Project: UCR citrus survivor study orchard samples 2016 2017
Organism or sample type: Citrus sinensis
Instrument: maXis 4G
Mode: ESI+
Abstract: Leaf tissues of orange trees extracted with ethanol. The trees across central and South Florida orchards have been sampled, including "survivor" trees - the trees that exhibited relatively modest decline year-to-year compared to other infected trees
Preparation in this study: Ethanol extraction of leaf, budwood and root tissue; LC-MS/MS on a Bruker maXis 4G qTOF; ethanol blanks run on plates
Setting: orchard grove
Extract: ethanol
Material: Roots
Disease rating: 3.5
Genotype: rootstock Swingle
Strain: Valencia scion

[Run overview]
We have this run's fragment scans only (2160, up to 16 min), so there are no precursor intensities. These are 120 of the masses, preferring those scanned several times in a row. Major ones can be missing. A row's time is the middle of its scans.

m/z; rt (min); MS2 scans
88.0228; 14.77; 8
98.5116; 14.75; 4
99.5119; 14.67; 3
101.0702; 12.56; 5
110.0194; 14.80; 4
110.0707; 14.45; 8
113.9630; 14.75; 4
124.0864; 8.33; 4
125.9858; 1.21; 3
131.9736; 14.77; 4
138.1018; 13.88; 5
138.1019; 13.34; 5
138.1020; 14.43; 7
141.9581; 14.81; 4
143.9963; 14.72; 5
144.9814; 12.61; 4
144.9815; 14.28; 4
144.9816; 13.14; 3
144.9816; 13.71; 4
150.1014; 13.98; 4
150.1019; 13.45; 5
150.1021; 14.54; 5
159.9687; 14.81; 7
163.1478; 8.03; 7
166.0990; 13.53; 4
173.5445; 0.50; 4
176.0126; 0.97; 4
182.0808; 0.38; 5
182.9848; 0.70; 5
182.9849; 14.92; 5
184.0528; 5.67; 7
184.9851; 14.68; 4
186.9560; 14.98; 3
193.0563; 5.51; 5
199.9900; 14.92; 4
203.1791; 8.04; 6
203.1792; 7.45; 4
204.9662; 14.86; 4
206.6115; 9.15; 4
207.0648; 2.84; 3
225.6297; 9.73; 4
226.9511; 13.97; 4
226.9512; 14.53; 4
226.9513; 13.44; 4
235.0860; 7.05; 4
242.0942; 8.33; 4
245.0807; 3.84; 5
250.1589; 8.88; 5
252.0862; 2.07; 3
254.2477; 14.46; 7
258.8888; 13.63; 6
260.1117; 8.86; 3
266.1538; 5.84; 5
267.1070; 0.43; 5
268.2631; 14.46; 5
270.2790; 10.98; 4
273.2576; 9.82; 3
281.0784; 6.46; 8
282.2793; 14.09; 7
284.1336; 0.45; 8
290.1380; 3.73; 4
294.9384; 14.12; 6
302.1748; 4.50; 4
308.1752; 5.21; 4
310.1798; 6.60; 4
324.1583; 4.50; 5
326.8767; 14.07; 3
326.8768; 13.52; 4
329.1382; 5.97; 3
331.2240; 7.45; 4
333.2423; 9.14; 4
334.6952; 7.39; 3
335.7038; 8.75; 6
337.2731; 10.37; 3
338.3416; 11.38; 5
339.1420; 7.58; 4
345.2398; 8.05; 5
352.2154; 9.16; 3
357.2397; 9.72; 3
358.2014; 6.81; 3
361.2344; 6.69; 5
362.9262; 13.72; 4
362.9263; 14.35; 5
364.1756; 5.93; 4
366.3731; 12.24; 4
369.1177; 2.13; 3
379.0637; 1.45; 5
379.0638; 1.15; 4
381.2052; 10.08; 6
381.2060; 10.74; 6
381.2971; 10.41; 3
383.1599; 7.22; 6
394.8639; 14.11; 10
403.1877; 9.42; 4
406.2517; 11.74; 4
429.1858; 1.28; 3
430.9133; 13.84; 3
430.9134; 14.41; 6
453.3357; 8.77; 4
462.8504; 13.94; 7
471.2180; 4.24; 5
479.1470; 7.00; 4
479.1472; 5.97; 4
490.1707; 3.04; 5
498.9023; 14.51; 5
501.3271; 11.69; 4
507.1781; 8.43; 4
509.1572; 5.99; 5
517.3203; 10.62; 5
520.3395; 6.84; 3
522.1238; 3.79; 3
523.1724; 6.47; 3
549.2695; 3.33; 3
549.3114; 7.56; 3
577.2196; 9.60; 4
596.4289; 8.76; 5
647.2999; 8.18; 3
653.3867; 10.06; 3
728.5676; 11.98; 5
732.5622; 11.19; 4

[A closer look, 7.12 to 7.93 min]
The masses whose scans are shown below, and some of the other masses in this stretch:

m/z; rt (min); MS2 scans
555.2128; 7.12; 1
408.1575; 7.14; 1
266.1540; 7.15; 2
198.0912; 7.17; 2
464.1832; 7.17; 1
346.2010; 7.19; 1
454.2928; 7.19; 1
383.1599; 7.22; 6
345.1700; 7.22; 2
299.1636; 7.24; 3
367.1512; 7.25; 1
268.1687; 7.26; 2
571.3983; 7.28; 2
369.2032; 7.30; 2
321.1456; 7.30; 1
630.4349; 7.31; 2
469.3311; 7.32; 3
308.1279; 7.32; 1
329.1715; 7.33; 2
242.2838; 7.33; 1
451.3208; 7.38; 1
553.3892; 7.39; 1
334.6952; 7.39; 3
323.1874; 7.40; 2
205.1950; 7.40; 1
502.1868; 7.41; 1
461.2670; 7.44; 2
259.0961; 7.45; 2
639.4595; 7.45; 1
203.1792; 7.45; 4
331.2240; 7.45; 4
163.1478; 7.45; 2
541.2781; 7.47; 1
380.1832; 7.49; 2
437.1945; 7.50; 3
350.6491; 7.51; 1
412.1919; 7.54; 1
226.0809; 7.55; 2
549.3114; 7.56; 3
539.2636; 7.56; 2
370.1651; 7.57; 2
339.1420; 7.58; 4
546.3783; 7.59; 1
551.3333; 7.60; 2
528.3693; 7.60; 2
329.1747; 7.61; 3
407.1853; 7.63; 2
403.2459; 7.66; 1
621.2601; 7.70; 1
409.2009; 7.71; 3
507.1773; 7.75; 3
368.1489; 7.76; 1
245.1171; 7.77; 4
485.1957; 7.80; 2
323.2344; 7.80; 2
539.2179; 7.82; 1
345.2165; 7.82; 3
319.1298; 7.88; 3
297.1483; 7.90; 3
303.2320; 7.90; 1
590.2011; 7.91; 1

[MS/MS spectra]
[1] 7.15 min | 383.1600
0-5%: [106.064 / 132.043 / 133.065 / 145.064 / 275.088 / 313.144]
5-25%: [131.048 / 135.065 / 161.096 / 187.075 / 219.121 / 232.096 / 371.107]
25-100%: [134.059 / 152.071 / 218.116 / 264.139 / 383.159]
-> Likely formula C21H22N2O5 ([M+H]+, ion C21H23N2O5+). (p = 0.90).
Assigned peaks: m/z 383.159 C21H23N2O5+ precursor; m/z 313.144 C19H21O4+ (C2H2N2O lost); m/z 264.139 C18H18NO+; m/z 232.096 C13H14NO3+; m/z 218.116 C13H16NO2+; m/z 187.075 C12H11O2+; m/z 161.096 C11H13O+; m/z 152.071 C8H10NO2+; m/z 145.064 C10H9O+; m/z 134.059 C8H8NO+; m/z 133.065 C9H9O+; m/z 132.043 C8H6NO+; m/z 131.048 C9H7O+; m/z 106.064 C7H8N+

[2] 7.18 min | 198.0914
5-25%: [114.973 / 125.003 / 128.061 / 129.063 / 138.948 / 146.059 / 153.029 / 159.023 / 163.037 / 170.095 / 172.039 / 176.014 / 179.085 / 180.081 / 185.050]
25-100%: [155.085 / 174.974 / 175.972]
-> Best ion formula, uncertain: C13H12NO+. Some main peaks are unassigned, so the spectrum may be mixed.

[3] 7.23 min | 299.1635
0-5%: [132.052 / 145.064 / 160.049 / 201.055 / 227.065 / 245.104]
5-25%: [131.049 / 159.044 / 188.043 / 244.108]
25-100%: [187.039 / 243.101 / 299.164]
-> Composition C19H23O3+; not identified further. (p = 1.00).
Assigned peaks: m/z 299.164 C19H23O3+ precursor; m/z 243.101 C15H15O3+ (C4H8 lost); m/z 187.039 C11H7O3+; m/z 159.044 C10H7O2+; m/z 131.049 C9H7O+

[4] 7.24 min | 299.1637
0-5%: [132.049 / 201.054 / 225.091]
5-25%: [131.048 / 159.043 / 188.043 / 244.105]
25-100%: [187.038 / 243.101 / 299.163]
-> Composition C19H23O3+; not identified further. (p = 1.00).
Assigned peaks: m/z 299.163 C19H23O3+ precursor; m/z 243.101 C15H15O3+ (C4H8 lost); m/z 187.038 C11H7O3+; m/z 159.043 C10H7O2+; m/z 131.048 C9H7O+

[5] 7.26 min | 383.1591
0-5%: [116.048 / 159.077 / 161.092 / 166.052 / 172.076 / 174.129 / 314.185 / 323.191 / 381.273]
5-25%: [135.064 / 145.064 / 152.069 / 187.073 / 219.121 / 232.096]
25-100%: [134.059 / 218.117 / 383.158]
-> Likely formula C21H22N2O5 ([M+H]+, ion C21H23N2O5+). (p = 0.95).
Assigned peaks: m/z 383.158 C21H23N2O5+ precursor; m/z 232.096 C13H14NO3+; m/z 218.117 C13H16NO2+; m/z 187.073 C12H11O2+; m/z 161.092 C6H13N2O3+; m/z 152.069 C8H10NO2+; m/z 145.064 C10H9O+; m/z 134.059 C8H8NO+

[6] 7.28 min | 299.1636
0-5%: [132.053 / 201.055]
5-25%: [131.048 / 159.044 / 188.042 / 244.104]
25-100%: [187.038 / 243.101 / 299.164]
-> Likely formula C19H22O3 ([M+H]+, ion C19H23O3+). (p = 0.95).
Assigned peaks: m/z 299.164 C19H23O3+ precursor; m/z 243.101 C15H15O3+ (C4H8 lost); m/z 187.038 C11H7O3+; m/z 159.044 C10H7O2+; m/z 131.048 C9H7O+
Possible structures for C19H22O3 [M+H]+ (probability): 0.15 7-hydroxy-6,8-bis(3-methylbut-2-enyl)chromen-2-one, CC(C)=CCc1cc2ccc(=O)oc2c(CC=C(C)C)c1O; 0.85 something else

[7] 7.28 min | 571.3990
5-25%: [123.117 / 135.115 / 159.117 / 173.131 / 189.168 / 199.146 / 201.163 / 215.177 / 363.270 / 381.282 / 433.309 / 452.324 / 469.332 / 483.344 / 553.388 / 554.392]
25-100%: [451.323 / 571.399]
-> Composition C35H55O6+; not identified further. (p = 0.99).
Assigned peaks: m/z 571.399 C35H55O6+ precursor; m/z 553.388 C35H53O5+ (H2O lost); m/z 483.344 C31H47O4+ (C4H8O2 lost); m/z 469.332 C30H45O4+; m/z 451.323 C30H43O3+; m/z 381.282 C26H37O2+; m/z 363.270 C26H35O+; m/z 201.163 C15H21+; m/z 173.131 C13H17+; m/z 159.117 C12H15+; m/z 123.117 C9H15+

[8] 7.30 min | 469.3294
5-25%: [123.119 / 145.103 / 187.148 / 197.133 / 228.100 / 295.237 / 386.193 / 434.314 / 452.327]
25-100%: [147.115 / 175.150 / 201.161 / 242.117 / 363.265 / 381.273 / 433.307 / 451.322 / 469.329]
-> Best ion formula, uncertain: C30H45O4+. Some main peaks are unassigned, so the spectrum may be mixed.

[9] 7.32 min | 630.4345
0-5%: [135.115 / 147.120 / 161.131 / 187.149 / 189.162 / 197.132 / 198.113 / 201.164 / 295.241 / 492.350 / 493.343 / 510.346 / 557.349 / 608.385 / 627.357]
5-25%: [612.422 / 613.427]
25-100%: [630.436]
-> Best ion formula, uncertain: C37H60NO7+. Another ion of the same compound would help confirm this. (p = 0.66).
Assigned peaks: m/z 630.436 C37H60NO7+ precursor; m/z 612.422 C37H58NO6+ (H2O lost); m/z 557.349 C33H49O7+ (C4H11N lost); m/z 510.346 C28H48NO7+; m/z 295.241 C22H31+; m/z 201.164 C15H21+; m/z 198.113 C10H16NO3+; m/z 197.132 C15H17+; m/z 189.162 C14H21+; m/z 187.149 C14H19+; m/z 161.131 C12H17+

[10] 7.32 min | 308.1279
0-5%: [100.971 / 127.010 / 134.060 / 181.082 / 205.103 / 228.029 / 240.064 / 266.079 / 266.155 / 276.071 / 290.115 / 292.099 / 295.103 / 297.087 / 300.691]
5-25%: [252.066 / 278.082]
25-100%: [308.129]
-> Best ion formula, uncertain: C19H18NO3+.

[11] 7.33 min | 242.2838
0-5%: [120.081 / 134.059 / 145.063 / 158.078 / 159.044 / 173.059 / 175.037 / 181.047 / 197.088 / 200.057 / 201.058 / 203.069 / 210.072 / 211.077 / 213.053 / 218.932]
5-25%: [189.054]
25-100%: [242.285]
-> Best ion formula, uncertain: C16H36N+.

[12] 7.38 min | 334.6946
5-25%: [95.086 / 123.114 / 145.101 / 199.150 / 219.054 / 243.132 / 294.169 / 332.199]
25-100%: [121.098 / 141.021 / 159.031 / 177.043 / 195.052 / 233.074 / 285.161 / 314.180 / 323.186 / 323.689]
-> Fragments with one fitting formula: 95.086 C7H11+.

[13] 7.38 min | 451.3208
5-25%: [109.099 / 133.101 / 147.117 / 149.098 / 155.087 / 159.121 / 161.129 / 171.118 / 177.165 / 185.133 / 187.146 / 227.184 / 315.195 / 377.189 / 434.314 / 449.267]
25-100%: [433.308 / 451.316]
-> Best ion formula, uncertain: C30H43O3+.

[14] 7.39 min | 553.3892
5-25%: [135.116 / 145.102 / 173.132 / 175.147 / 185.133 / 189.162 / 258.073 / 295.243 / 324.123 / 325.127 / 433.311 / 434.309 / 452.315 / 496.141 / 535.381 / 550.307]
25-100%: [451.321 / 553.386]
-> Best ion formula, uncertain: C35H53O5+. (p = 0.81).
Assigned peaks: m/z 553.386 C35H53O5+ precursor; m/z 535.381 C35H51O4+ (H2O lost); m/z 451.321 C30H43O3+; m/z 433.311 C30H41O2+; m/z 295.243 C22H31+; m/z 185.133 C14H17+; m/z 175.147 C13H19+; m/z 173.132 C13H17+; m/z 145.102 C11H13+; m/z 135.116 C10H15+

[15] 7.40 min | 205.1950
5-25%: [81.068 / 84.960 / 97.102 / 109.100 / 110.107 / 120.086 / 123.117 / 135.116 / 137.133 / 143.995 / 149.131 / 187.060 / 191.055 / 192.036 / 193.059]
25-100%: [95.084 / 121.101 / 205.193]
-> Composition C15H25+; not identified further. (p = 1.00).
Assigned peaks: m/z 205.193 C15H25+ precursor; m/z 149.131 C11H17+ (C4H8 lost); m/z 137.133 C10H17+ (C5H8 lost); m/z 135.116 C10H15+ (C5H10 lost); m/z 123.117 C9H15+ (C6H10 lost); m/z 121.101 C9H13+ (C6H12 lost); m/z 109.100 C8H13+ (C7H12 lost); m/z 97.102 C7H13+; m/z 95.084 C7H11+
Possible structures (probability): 0.09 Caryophyllene, C=C1CCC=C(C)CCC2C1CC2(C)C as [M+H]+; 0.06 Bisabolol, CC(C)=CCCC(C)(O)C1CC=C(C)CC1 as [M+H-H2O]+; 0.04 Cedrene, CC1=CCC23CC1C(C)(C)C2CCC3C as [M+H]+; 0.81 something else

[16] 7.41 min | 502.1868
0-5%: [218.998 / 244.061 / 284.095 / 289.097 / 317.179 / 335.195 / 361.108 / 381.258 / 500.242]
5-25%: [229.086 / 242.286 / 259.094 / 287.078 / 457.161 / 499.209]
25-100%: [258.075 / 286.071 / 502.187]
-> Formula candidates: C21H32N3O9S+ 0.11.

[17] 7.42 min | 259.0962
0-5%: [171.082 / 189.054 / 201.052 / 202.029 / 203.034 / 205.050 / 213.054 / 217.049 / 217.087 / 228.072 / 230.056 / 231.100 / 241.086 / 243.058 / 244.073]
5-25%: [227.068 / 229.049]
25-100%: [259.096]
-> Likely formula C15H14O4 ([M+H]+, ion C15H15O4+). (p = 0.89). Class: Coumarins and derivatives.
Assigned peaks: m/z 259.096 C15H15O4+ precursor; m/z 241.086 C15H13O3+ (H2O lost); m/z 231.100 C14H15O3+ (CO lost); m/z 229.049 C13H9O4+ (C2H6 lost); m/z 227.068 C14H11O3+ (CH4O lost); m/z 217.087 C13H13O3+ (C2H2O lost); m/z 217.049 C12H9O4+ (C3H6 lost); m/z 213.054 C13H9O3+ (C2H6O lost); m/z 205.050 C11H9O4+ (C4H6 lost); m/z 203.034 C11H7O4+ (C4H8 lost); m/z 189.054 C11H9O3+ (C4H6O lost)
Possible structures for C15H14O4 [M+H]+ (probability): 0.24 Xanthoxyletin, COc1c2c(cc3oc(=O)ccc13)OC(C)(C)C=C2; 0.07 5-Methoxyseselin, COc1cc2c(c3oc(=O)ccc13)C=CC(C)(C)O2; 0.69 something else

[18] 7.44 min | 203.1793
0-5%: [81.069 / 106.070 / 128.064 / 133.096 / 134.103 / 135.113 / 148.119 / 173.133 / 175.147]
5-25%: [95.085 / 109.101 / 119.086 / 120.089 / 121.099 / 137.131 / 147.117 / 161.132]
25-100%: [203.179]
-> Composition C15H23+; not identified further. (p = 1.00).
Assigned peaks: m/z 203.179 C15H23+ precursor; m/z 175.147 C13H19+ (C2H4 lost); m/z 173.133 C13H17+ (C2H6 lost); m/z 161.132 C12H17+ (C3H6 lost); m/z 147.117 C11H15+ (C4H8 lost); m/z 137.131 C10H17+ (C5H6 lost); m/z 119.086 C9H11+ (C6H12 lost); m/z 109.101 C8H13+ (C7H10 lost); m/z 95.085 C7H11+; m/z 81.069 C6H9+

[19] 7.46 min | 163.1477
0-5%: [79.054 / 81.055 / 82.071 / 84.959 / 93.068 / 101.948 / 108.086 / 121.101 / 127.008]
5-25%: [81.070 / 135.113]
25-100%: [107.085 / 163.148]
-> Composition C12H19+; not identified further. (p = 1.00).
Assigned peaks: m/z 163.148 C12H19+ precursor; m/z 121.101 C9H13+ (C3H6 lost); m/z 107.085 C8H11+ (C4H8 lost); m/z 93.068 C7H9+ (C5H10 lost); m/z 81.070 C6H9+ (C6H10 lost)

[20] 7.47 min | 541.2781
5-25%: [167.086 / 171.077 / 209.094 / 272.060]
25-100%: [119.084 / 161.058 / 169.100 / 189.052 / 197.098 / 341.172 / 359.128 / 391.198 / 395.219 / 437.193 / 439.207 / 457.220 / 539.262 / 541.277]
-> Mass differences fit C6H10O4 to 395.219.

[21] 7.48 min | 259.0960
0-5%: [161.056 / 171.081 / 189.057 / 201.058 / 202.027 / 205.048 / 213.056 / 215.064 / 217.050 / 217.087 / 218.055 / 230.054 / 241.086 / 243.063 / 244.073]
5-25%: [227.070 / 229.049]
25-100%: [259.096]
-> Likely formula C15H14O4 ([M+H]+, ion C15H15O4+). (p = 0.90). Class: Coumarins and derivatives.
Assigned peaks: m/z 259.096 C15H15O4+ precursor; m/z 243.063 C14H11O4+ (CH4 lost); m/z 241.086 C15H13O3+ (H2O lost); m/z 229.049 C13H9O4+ (C2H6 lost); m/z 227.070 C14H11O3+ (CH4O lost); m/z 217.087 C13H13O3+ (C2H2O lost); m/z 217.050 C12H9O4+ (C3H6 lost); m/z 213.056 C13H9O3+ (C2H6O lost); m/z 205.048 C11H9O4+ (C4H6 lost); m/z 171.081 C12H11O+ (C3H4O3 lost)
Possible structures for C15H14O4 [M+H]+ (probability): 0.24 Xanthoxyletin, COc1c2c(cc3oc(=O)ccc13)OC(C)(C)C=C2; 0.07 5-Methoxyseselin, COc1cc2c(c3oc(=O)ccc13)C=CC(C)(C)O2; 0.69 something else

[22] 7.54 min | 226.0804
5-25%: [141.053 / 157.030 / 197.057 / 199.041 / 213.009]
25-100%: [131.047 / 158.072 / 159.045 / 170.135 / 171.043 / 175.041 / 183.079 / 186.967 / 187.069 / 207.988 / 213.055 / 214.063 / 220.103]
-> Unknown.

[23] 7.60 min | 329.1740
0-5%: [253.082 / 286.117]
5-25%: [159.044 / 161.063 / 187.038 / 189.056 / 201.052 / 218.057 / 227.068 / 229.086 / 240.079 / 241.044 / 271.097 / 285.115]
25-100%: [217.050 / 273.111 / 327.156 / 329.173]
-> Likely formula C20H24O4 ([M+H]+, ion C20H25O4+). (p = 0.96).
Assigned peaks: m/z 329.173 C20H25O4+ precursor; m/z 273.111 C16H17O4+ (C4H8 lost); m/z 271.097 C16H15O4+ (C4H10 lost); m/z 229.086 C14H13O3+; m/z 217.050 C12H9O4+; m/z 187.038 C11H7O3+; m/z 159.044 C10H7O2+

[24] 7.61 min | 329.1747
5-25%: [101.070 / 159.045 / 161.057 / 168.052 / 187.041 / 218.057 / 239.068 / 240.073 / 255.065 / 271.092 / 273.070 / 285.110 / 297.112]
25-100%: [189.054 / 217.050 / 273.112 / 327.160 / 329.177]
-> Likely formula C20H24O4 ([M+H]+, ion C20H25O4+). (p = 0.96).
Assigned peaks: m/z 329.177 C20H25O4+ precursor; m/z 285.110 C17H17O4+ (C3H8 lost); m/z 273.112 C16H17O4+ (C4H8 lost); m/z 217.050 C12H9O4+; m/z 189.054 C11H9O3+; m/z 159.045 C10H7O2+

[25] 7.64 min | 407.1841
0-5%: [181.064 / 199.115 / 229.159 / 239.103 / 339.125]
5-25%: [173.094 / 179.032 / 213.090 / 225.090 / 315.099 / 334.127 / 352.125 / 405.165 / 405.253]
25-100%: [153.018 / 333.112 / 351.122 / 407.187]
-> Tentatively Sigmoidin E, CC(C)=CCc1cc(C2CC(=O)c3c(O)cc(O)cc3O2)cc2c1OC(C)(C)C=C2 or a related isomer (C25H26O5, [M+H]+). (p = 0.50).
Assigned peaks: m/z 407.187 C25H27O5+ precursor; m/z 351.122 C21H19O5+ (C4H8 lost); m/z 339.125 C20H19O5+ (C5H8 lost); m/z 333.112 C21H17O4+ (C4H10O lost); m/z 229.159 C16H21O+; m/z 225.090 C15H13O2+; m/z 213.090 C14H13O2+; m/z 181.064 C13H9O+; m/z 153.018 C7H5O4+
Possible structures for C25H26O5 [M+H]+ (probability): 0.32 Sigmoidin E, CC(C)=CCc1cc(C2CC(=O)c3c(O)cc(O)cc3O2)cc2c1OC(C)(C)C=C2; 0.68 something else

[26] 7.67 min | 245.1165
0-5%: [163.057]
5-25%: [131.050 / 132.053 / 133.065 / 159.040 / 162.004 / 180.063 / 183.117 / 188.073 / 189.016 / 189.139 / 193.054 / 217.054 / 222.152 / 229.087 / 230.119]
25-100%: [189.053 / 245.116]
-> Composition C15H17O3+; not identified further. (p = 0.99). Class: Coumarins and derivatives.
Assigned peaks: m/z 245.116 C15H17O3+ precursor; m/z 229.087 C14H13O3+ (CH4 lost); m/z 189.053 C11H9O3+ (C4H8 lost); m/z 183.117 C14H15+ (CH2O3 lost); m/z 133.065 C9H9O+; m/z 131.050 C9H7O+
Possible structures for C15H16O3 [M+H]+ (probability): 0.24 Osthole, COc1ccc2ccc(=O)oc2c1CC=C(C)C; 0.76 something else

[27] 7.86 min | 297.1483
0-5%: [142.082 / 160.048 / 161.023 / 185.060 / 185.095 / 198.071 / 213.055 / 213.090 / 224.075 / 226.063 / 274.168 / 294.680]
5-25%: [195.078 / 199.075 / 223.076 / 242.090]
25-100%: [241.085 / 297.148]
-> Composition C19H21O3+; not identified further. (p = 1.00).
Assigned peaks: m/z 297.148 C19H21O3+ precursor; m/z 241.085 C15H13O3+ (C4H8 lost); m/z 223.076 C15H11O2+ (C4H10O lost); m/z 213.090 C14H13O2+ (C5H8O lost); m/z 199.075 C13H11O2+ (C6H10O lost); m/z 185.095 C13H13O+; m/z 161.023 C9H5O3+
Possible structures for C19H20O3 [M+H]+ (probability): 0.34 CC(C)=CCc1c2c(cc3ccc(=O)oc13)C=CC(C)(C)O2; 0.10 CC(C)=CCc1cc2cc3c(cc2oc1=O)OC(C)(C)C=C3; 0.56 something else

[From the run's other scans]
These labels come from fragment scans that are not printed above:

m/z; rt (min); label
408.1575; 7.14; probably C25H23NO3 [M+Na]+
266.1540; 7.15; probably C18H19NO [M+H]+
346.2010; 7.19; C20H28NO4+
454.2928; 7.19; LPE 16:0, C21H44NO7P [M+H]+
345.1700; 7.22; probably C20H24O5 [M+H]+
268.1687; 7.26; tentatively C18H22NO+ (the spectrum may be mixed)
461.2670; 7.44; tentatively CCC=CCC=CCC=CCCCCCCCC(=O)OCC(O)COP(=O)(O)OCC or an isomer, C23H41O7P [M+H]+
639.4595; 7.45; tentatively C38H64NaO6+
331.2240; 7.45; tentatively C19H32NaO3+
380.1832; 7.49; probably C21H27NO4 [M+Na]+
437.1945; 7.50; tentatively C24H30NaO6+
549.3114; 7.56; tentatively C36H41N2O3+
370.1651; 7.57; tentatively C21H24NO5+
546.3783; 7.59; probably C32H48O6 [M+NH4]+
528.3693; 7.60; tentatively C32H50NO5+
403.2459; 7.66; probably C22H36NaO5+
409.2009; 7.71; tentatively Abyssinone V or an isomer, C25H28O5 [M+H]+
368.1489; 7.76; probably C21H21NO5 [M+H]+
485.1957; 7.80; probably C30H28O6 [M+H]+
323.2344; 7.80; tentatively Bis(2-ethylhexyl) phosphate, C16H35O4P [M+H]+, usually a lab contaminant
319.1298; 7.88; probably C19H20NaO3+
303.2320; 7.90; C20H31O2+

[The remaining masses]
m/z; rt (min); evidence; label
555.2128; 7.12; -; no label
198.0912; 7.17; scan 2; tentatively C13H12NO+ (the spectrum may be mixed)
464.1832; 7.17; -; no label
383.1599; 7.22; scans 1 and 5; probably C21H22N2O5 [M+H]+
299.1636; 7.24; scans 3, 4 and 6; probably C19H22O3 [M+H]+
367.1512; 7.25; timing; probably [M+Na]+ of the molecule that gives 345.1700 (C20H24O5)
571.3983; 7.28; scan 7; C35H55O6+
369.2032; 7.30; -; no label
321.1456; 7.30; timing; probably [M+Na]+ of the molecule that gives 299.1636 (C19H22O3)
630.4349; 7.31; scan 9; tentatively C37H60NO7+
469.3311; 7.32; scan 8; tentatively C30H45O4+ (the spectrum may be mixed)
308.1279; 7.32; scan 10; tentatively C19H18NO3+
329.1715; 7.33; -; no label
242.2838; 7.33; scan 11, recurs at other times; tentatively C16H36N+ (perhaps background, or a peak's tail)
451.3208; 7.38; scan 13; tentatively C30H43O3+
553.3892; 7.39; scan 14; tentatively C35H53O5+
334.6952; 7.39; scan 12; no label
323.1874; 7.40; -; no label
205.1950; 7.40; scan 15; C15H25+
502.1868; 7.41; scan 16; no label
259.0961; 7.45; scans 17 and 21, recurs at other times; probably C15H14O4 [M+H]+ (perhaps background, or a peak's tail)
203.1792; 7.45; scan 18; C15H23+
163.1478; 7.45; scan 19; C12H19+
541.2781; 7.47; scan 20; no label
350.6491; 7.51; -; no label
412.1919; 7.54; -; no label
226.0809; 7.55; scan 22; no label
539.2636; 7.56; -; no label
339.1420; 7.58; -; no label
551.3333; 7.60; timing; probably [M+Na]+ of the molecule that gives 546.3783 (C32H48O6)
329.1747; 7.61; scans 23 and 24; probably C20H24O4 [M+H]+
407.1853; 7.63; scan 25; tentatively Sigmoidin E or an isomer, C25H26O5 [M+H]+
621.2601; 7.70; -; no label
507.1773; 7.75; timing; probably [M+Na]+ of the molecule that gives 485.1957 (C30H28O6)
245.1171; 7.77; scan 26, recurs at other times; C15H17O3+ (perhaps background, or a peak's tail)
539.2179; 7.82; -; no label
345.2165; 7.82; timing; probably [M+Na]+ of the molecule that gives 323.2344 (tentatively Bis(2-ethylhexyl) phosphate), usually a lab contaminant
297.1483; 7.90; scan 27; C19H21O3+
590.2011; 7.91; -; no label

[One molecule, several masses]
- At 7.22 min, 2 masses probably come from one molecule, C20H24O5: 345.1700 [M+H]+ and 367.1512 [M+Na]+.
- At 7.24 min, 2 masses probably come from one molecule, C19H22O3: 299.1636 [M+H]+ and 321.1456 [M+Na]+.
- At 7.59 min, 2 masses probably come from one molecule, C32H48O6: 546.3783 [M+NH4]+ and 551.3333 [M+Na]+.
- At 7.80 min, 2 masses probably come from one molecule, C30H28O6: 485.1957 [M+H]+ and 507.1773 [M+Na]+.
- At 7.80 min, 2 masses probably come from one molecule, tentatively Bis(2-ethylhexyl) phosphate (C16H35O4P), usually a lab contaminant: 323.2344 [M+H]+ and 345.2165 [M+Na]+.